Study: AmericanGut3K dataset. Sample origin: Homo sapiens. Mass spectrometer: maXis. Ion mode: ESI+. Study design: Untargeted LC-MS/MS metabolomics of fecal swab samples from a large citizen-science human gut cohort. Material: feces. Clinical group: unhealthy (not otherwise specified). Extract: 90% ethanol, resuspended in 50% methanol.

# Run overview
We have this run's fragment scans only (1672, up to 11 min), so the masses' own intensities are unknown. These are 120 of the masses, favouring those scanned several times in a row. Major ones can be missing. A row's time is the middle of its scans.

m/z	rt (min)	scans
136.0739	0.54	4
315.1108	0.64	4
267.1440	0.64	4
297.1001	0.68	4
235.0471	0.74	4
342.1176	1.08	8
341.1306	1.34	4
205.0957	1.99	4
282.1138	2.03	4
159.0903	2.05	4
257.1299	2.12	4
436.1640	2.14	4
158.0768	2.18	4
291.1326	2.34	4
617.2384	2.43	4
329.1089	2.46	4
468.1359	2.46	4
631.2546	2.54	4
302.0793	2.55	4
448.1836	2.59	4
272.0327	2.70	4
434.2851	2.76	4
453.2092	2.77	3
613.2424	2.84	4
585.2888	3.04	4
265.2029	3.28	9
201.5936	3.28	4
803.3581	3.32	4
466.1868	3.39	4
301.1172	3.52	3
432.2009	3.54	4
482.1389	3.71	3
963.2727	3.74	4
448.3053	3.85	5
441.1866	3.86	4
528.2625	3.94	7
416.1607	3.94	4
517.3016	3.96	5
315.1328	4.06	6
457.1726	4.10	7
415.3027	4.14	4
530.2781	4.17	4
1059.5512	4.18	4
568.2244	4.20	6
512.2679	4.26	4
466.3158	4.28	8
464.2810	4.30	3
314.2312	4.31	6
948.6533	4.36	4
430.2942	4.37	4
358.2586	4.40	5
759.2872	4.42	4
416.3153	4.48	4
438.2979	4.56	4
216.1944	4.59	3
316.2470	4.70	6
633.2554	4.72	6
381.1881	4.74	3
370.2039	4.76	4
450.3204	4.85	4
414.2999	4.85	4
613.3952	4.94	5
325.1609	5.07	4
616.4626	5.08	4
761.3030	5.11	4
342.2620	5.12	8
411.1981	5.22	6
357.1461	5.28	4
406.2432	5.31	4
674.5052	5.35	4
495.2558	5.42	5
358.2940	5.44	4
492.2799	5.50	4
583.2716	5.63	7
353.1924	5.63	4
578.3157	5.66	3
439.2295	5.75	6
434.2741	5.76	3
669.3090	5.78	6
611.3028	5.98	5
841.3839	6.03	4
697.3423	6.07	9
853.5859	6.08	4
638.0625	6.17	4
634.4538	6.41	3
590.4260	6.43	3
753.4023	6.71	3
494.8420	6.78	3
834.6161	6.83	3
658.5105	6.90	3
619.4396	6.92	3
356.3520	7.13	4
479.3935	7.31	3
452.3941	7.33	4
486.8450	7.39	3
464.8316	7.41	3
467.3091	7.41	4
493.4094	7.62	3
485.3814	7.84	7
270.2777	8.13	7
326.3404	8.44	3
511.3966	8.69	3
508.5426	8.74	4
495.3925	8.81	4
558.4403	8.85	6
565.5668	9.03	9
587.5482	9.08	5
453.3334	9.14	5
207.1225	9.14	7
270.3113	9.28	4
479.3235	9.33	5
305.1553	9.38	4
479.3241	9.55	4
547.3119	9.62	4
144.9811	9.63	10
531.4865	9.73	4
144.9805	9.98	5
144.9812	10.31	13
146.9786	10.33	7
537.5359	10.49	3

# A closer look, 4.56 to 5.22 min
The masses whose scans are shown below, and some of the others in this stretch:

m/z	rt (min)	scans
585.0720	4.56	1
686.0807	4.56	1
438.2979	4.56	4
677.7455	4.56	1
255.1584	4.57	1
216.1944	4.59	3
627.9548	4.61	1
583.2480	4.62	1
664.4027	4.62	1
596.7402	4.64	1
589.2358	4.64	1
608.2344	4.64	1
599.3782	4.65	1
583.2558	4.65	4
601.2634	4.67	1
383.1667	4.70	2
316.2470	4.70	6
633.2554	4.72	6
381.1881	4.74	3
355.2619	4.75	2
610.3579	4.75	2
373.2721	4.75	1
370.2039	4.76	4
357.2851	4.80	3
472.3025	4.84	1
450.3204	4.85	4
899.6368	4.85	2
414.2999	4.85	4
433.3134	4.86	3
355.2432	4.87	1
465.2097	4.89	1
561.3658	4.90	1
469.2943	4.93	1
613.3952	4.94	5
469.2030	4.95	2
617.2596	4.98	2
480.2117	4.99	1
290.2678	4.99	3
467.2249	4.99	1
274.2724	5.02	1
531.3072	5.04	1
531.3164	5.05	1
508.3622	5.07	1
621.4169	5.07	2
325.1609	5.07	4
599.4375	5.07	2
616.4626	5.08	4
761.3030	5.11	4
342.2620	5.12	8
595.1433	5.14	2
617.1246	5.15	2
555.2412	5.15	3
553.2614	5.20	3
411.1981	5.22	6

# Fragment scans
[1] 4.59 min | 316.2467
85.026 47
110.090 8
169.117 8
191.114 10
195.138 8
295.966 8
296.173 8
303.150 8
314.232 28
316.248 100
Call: Tentative composition C17H34NO4+. This scan alone may not settle the call.

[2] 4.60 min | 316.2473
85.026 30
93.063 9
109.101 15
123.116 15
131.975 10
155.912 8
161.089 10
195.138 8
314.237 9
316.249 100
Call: Tentative composition C17H34NO4+.

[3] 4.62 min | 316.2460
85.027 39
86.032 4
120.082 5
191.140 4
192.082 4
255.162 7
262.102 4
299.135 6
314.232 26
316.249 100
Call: The ion is C17H34NO4+. This scan alone may not settle the call.

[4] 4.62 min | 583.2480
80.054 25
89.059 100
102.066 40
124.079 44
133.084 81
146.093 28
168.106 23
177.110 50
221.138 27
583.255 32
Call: Low-mass fragments fit 89.059 C4H9O2+. Commonly read as 89.059 (polyethylene glycol unit), though other structures fit. No formula scored well. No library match.

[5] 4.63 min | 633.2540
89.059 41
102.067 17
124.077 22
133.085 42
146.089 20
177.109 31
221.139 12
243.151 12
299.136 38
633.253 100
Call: Tentative composition C33H37N4O9+. This spectrum alone may not be enough to confirm it. Estimated probability 0.61.
Peak assignments: 102.067 C3H8N3O+; 633.253 C33H37N4O9+ precursor

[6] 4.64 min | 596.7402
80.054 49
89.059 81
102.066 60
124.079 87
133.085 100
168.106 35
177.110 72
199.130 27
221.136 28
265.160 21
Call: Low-mass fragments fit 89.059 C4H9O2+. Commonly read as 89.059 (polyethylene glycol unit), though other structures fit. No formula scored well. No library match.

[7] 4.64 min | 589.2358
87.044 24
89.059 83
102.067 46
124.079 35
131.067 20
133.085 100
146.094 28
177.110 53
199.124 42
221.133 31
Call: Low-mass fragments fit 89.059 C4H9O2+, 87.044 C4H7O2+. Commonly read as 89.059 (polyethylene glycol unit), though other structures fit. No formula scored well. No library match.

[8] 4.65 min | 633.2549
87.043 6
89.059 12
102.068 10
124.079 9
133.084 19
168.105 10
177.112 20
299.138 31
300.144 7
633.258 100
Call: Tentative composition C33H37N4O9+. This spectrum alone may not be enough to confirm it. Estimated probability 0.59.
Peak assignments: 87.043 C4H7O2+; 299.138 C17H19N2O3+; 300.144 C14H22NO6+; 633.258 C33H37N4O9+ precursor

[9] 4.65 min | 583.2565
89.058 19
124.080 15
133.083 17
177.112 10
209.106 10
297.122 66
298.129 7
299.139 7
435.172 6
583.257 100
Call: Tentative composition C33H35N4O6+. Estimated probability 0.73.
Peak assignments: 209.106 C14H13N2+; 297.122 C17H17N2O3+; 298.129 C14H20NO6+; 299.139 C17H19N2O3+; 583.257 C33H35N4O6+ precursor

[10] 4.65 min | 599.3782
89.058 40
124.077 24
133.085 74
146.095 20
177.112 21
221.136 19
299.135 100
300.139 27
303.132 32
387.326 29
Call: Tentative composition C32H55O10+. This scan alone may not settle the call.

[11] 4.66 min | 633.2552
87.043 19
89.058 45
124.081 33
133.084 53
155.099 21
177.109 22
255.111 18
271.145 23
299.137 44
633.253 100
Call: Low-mass fragments fit 87.043 C4H7O2+. No formula scored well. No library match.

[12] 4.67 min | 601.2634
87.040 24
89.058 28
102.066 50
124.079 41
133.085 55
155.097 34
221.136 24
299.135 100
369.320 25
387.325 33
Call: Tentative composition C33H37N4O7+. This scan alone may not settle the call.

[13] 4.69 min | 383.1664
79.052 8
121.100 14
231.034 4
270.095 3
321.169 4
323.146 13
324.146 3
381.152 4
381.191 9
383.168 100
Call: Tentative composition C17H28NaO8+. This scan alone may not settle the call.

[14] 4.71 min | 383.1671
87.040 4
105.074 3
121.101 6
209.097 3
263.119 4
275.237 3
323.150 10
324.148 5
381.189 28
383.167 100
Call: Tentative composition C17H28NaO8+. This scan alone may not settle the call.

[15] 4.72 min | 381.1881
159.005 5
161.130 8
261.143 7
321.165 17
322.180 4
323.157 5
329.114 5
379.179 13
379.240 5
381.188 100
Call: Tentative composition C18H30NaO7+.

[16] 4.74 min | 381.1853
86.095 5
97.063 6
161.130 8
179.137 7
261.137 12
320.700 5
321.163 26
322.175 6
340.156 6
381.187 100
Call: Neutral losses: C2H4O2 to 321.163. No formula scored well. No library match.

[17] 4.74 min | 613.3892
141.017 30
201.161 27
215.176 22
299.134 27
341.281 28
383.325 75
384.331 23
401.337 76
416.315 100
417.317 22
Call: No formula scored well. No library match.

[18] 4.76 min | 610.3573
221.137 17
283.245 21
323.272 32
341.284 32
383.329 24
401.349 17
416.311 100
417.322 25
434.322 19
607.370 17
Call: Tentative composition C32H52NO10+. Estimated probability 0.61.
Ranked candidates for C32H51NO10 [M+H]+: 0.20 CC(CCC(=O)NCC(=O)O)C1CCC2C3CCC4CC(OC5OC(C(=O)O)C(O)C(O)C5O)CCC4(C)C3CCC12C; 0.80 none of these
Peak assignments: 221.137 C10H21O5+; 323.272 C24H35+; 341.284 C24H37O+; 383.329 C27H43O+; 417.322 C23H45O6+ (loss of C9H7NO4)

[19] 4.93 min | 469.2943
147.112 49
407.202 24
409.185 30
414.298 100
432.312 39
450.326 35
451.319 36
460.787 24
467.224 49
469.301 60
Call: Tentative composition C27H42NaO5+. This ion alone may not settle the call. Much of the strong signal is not assigned to this ion.

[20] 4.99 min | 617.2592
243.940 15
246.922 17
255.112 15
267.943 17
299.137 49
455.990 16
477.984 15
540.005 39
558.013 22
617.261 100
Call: Tentative composition C33H37N4O8+. This scan alone may not settle the call. Much of the strong signal is not assigned to this ion.

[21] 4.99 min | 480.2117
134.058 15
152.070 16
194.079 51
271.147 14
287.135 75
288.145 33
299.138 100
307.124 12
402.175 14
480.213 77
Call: Ranked ion formulas (unconfirmed): C26H30N3O6+, score 0.11. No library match.

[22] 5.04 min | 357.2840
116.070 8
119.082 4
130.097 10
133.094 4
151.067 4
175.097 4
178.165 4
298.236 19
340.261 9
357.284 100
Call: Tentative composition C18H37N4O3+. This spectrum alone may not be enough to confirm it.

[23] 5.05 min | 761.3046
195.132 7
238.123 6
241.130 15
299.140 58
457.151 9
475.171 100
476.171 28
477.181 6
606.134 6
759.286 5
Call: C39H45N4O12+; most likely C39H44N4O12 as [M+H]+. No structure assigned. Estimated probability 0.82.
Ranked candidates for C39H44N4O12 [M+H]+: 0.22 Bilirubin glucuronide, C=CC1=C(C)C(=Cc2[nH]c(Cc3[nH]c(C=C4NC(=O)C(C)=C4C=C)c(C)c3CCC(=O)O)c(CCC(=O)OC3OC(C(=O)O)C(O)C(O)C3O)c2C)NC1=O; 0.13 mono(glucosyluronic acid)bilirubin, C=CC1=C(C)C(=Cc2[nH]c(Cc3[nH]c(C=C4NC(=O)C(C)=C4C=C)c(C)c3CCC(=O)OC3OC(C(=O)O)C(O)C(O)C3O)c(CCC(=O)O)c2C)NC1=O; 0.12 C=CC1=C(C)C(=Cc2[nH]c(Cc3[nH]c(C=C4NC(=O)C(C)=C4C=C)c(C)c3CCC(=O)O)c(CCC(=O)OC3C(O)OC(C(=O)O)C(O)C3O)c2C)NC1=O; 0.04 C=CC1=C(C)C(=Cc2[nH]c(Cc3[nH]c(C=C4NC(=O)C(C)=C4C=C)c(C)c3CCC(=O)OC3C(O)C(O)OC(C(=O)O)C3O)c(CCC(=O)O)c2C)NC1=O; 0.03 C=CC1=C(C)C(=Cc2[nH]c(Cc3[nH]c(C=C4NC(=O)C(C)=C4C=C)c(C)c3CCC(=O)O)c(CCC(=O)OC3C(O)C(O)OC(C(=O)O)C3O)c2C)NC1=O; 0.46 none of these
Peak assignments: 238.123 C16H16NO+; 241.130 C10H17N4O3+; 299.140 C17H19N2O3+; 475.171 C23H27N2O9+; 606.134 C29H24N3O12+ (loss of C10H21N)

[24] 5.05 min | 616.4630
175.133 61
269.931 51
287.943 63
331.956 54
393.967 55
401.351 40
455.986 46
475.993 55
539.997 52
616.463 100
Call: Tentative composition C30H66NO11+. This scan alone may not settle the call. Much of the strong signal is not assigned to this ion.

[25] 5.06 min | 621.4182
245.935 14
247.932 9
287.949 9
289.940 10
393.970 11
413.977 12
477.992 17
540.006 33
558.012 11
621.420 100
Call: Tentative composition C30H62NaO11+. This ion alone may not settle the call.

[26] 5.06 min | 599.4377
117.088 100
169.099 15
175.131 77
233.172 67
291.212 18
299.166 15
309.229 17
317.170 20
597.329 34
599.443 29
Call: Tentative composition C30H63O11+. Much of the strong signal is not assigned to this ion.

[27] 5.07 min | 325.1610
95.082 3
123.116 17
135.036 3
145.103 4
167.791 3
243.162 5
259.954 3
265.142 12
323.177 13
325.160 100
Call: Tentative composition C15H26NaO6+. This scan alone may not settle the call.

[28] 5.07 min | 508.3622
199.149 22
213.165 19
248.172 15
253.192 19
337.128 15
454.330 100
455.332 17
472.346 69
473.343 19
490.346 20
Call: Tentative composition C29H50NO6+. This scan alone may not settle the call.

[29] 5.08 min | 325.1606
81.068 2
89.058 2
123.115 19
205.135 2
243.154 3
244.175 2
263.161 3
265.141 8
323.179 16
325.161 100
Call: Tentative composition C15H26NaO6+. This scan alone may not settle the call. Estimated probability 0.82.
Peak assignments: 263.161 C14H24NaO3+ (loss of CH2O3); 265.141 C13H22NaO4+ (loss of C2H4O2); 325.161 C15H26NaO6+ precursor

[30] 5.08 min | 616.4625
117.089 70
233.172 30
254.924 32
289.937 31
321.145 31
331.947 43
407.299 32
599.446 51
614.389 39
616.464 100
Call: Tentative composition C30H66NO11+. This scan alone may not settle the call. Much of the strong signal is not assigned to this ion.

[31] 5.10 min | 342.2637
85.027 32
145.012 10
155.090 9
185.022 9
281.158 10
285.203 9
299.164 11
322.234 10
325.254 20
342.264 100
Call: Tentative composition C19H36NO4+.

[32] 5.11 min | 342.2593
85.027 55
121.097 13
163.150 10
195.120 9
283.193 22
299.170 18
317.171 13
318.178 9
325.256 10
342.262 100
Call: Low-mass fragments fit 121.097 C4H13N2O2+. No formula scored well. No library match.

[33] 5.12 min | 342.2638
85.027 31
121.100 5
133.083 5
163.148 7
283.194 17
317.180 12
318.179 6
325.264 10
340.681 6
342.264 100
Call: Tentative composition C19H36NO4+.

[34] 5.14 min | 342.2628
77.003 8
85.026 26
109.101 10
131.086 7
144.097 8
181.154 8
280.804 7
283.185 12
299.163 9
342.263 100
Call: Tentative composition C19H36NO4+.

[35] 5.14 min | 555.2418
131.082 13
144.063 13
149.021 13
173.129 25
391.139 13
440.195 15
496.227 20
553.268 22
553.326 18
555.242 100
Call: Tentative composition C25H40NaO12+. This scan alone may not settle the call.

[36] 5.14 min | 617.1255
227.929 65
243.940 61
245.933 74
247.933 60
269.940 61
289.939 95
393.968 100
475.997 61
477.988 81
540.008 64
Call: Tentative composition C30H26NaO13+. This ion alone may not settle the call. Much of the strong signal is not assigned to this ion.

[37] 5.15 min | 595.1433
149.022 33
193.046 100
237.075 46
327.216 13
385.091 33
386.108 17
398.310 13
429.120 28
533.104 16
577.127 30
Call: C30H27O13+; most likely C30H26O13 as [M+H]+. No structure assigned.

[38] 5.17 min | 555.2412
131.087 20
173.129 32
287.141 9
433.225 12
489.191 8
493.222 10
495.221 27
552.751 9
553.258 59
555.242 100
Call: Tentative composition C25H40NaO12+. This ion alone may not settle the call.

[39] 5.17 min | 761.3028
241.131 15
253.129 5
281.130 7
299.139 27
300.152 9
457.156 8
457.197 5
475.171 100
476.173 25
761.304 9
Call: Tentative composition C39H45N4O12+. Estimated probability 0.61. Class: Tetrapyrroles and derivatives.
Ranked candidates for C39H44N4O12 [M+H]+: 0.21 Bilirubin glucuronide, C=CC1=C(C)C(=Cc2[nH]c(Cc3[nH]c(C=C4NC(=O)C(C)=C4C=C)c(C)c3CCC(=O)O)c(CCC(=O)OC3OC(C(=O)O)C(O)C(O)C3O)c2C)NC1=O; 0.11 mono(glucosyluronic acid)bilirubin, C=CC1=C(C)C(=Cc2[nH]c(Cc3[nH]c(C=C4NC(=O)C(C)=C4C=C)c(C)c3CCC(=O)OC3OC(C(=O)O)C(O)C(O)C3O)c(CCC(=O)O)c2C)NC1=O; 0.06 C=CC1=C(C)C(=CC2=NC(Cc3[nH]c(C=C4NC(=O)C(C)=C4C=C)c(C)c3CCC(=O)OC3OC(C(=O)O)C(O)C(O)C3O)C(CCC(=O)O)=C2C)NC1=O; 0.05 C=CC1=C(C)C(=Cc2[nH]c(Cc3[nH]c(C=C4NC(=O)C(C)=C4C=C)c(C)c3CCC(=O)O)c(CCC(=O)OC3C(O)OC(C(=O)O)C(O)C3O)c2C)NC1=O; 0.57 none of these
Peak assignments: 241.131 C12H19NO4+•; 253.129 C11H17N4O3+; 299.139 C17H19N2O3+; 457.156 C18H25N4O10+; 761.304 C39H45N4O12+ precursor

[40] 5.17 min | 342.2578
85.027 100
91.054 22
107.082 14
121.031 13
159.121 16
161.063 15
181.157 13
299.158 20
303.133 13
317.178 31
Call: Low-mass fragments fit 91.054 C7H7+, 85.027 C4H5O2+. Commonly read as 91.054 (benzyl or tropylium), though other structures fit. No formula scored well. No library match.

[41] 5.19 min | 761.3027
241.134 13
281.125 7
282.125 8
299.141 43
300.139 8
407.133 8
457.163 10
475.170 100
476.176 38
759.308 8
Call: Tentative composition C39H45N4O12+. Estimated probability 0.65. Class: Tetrapyrroles and derivatives.
Ranked candidates for C39H44N4O12 [M+H]+: 0.15 Bilirubin glucuronide, C=CC1=C(C)C(=Cc2[nH]c(Cc3[nH]c(C=C4NC(=O)C(C)=C4C=C)c(C)c3CCC(=O)O)c(CCC(=O)OC3OC(C(=O)O)C(O)C(O)C3O)c2C)NC1=O; 0.11 mono(glucosyluronic acid)bilirubin, C=CC1=C(C)C(=Cc2[nH]c(Cc3[nH]c(C=C4NC(=O)C(C)=C4C=C)c(C)c3CCC(=O)OC3OC(C(=O)O)C(O)C(O)C3O)c(CCC(=O)O)c2C)NC1=O; 0.09 C=CC1=C(C)C(=CC2=NC(Cc3[nH]c(C=C4NC(=O)C(C)=C4C=C)c(C)c3CCC(=O)OC3OC(C(=O)O)C(O)C(O)C3O)C(CCC(=O)O)=C2C)NC1=O; 0.06 C=CC1=C(C)C(=Cc2[nH]c(Cc3[nH]c(C=C4NC(=O)C(C)=C4C=C)c(C)c3CCC(=O)O)c(CCC(=O)OC3C(O)OC(C(=O)O)C(O)C3O)c2C)NC1=O; 0.59 none of these
Peak assignments: 241.134 C15H17N2O+; 299.141 C22H19O+; 457.163 C28H25O6+; 475.170 C23H27N2O9+

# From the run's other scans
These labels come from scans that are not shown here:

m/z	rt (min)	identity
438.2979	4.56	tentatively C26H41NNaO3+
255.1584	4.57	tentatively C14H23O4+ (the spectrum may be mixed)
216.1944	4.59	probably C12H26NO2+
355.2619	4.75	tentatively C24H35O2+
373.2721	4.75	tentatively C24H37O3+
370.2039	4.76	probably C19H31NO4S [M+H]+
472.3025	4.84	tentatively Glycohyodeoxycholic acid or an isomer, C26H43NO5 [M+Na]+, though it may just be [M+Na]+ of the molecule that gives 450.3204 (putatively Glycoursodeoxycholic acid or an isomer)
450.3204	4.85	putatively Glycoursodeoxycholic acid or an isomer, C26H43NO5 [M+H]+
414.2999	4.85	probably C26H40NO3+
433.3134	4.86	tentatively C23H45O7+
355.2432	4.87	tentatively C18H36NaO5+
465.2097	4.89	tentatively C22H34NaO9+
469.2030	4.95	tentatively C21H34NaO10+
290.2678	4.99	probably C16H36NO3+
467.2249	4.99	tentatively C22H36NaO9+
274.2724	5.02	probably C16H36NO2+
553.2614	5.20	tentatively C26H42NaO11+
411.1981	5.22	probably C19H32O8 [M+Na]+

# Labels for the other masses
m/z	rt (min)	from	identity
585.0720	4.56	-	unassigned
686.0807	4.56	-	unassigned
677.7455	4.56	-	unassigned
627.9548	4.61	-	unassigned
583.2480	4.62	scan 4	unassigned
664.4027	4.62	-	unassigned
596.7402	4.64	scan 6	unassigned
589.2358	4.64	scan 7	unassigned
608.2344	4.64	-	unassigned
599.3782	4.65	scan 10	tentatively C32H55O10+
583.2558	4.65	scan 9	tentatively C33H35N4O6+
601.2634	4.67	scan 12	tentatively C33H37N4O7+
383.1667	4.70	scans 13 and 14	tentatively C17H28NaO8+
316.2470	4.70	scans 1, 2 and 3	tentatively C17H34NO4+
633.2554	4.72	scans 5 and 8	tentatively C33H37N4O9+
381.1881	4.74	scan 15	tentatively C18H30NaO7+
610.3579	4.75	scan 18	tentatively C32H52NO10+
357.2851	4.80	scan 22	tentatively C18H37N4O3+
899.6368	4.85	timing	probably [2M+H]+ of the molecule that gives 450.3204 (putatively Glycoursodeoxycholic acid or an isomer)
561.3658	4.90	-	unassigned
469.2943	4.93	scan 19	tentatively C27H42NaO5+ (the spectrum may be mixed)
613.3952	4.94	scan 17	unassigned
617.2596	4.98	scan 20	tentatively C33H37N4O8+ (the spectrum may be mixed)
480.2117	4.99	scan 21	unassigned
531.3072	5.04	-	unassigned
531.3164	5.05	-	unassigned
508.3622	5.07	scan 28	tentatively C29H50NO6+
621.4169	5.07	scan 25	tentatively C30H62NaO11+
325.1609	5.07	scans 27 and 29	tentatively C15H26NaO6+
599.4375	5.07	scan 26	tentatively C30H63O11+ (the spectrum may be mixed)
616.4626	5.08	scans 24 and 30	tentatively C30H66NO11+ (the spectrum may be mixed)
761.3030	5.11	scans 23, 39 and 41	probably C39H44N4O12 [M+H]+
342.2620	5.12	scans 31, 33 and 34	tentatively C19H36NO4+
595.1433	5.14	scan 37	probably C30H26O13 [M+H]+
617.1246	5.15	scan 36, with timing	probably [M+Na]+ of the molecule that gives 595.1433 (C30H26O13)
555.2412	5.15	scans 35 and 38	tentatively C25H40NaO12+

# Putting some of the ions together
- At 4.85 min, 2 masses probably come from one molecule, putatively Glycoursodeoxycholic acid or an isomer (C26H43NO5): 450.3204 [M+H]+ and 899.6368 [2M+H]+.
- At 5.14 min, 2 masses probably come from one molecule, C30H26O13: 595.1433 [M+H]+ and 617.1246 [M+Na]+.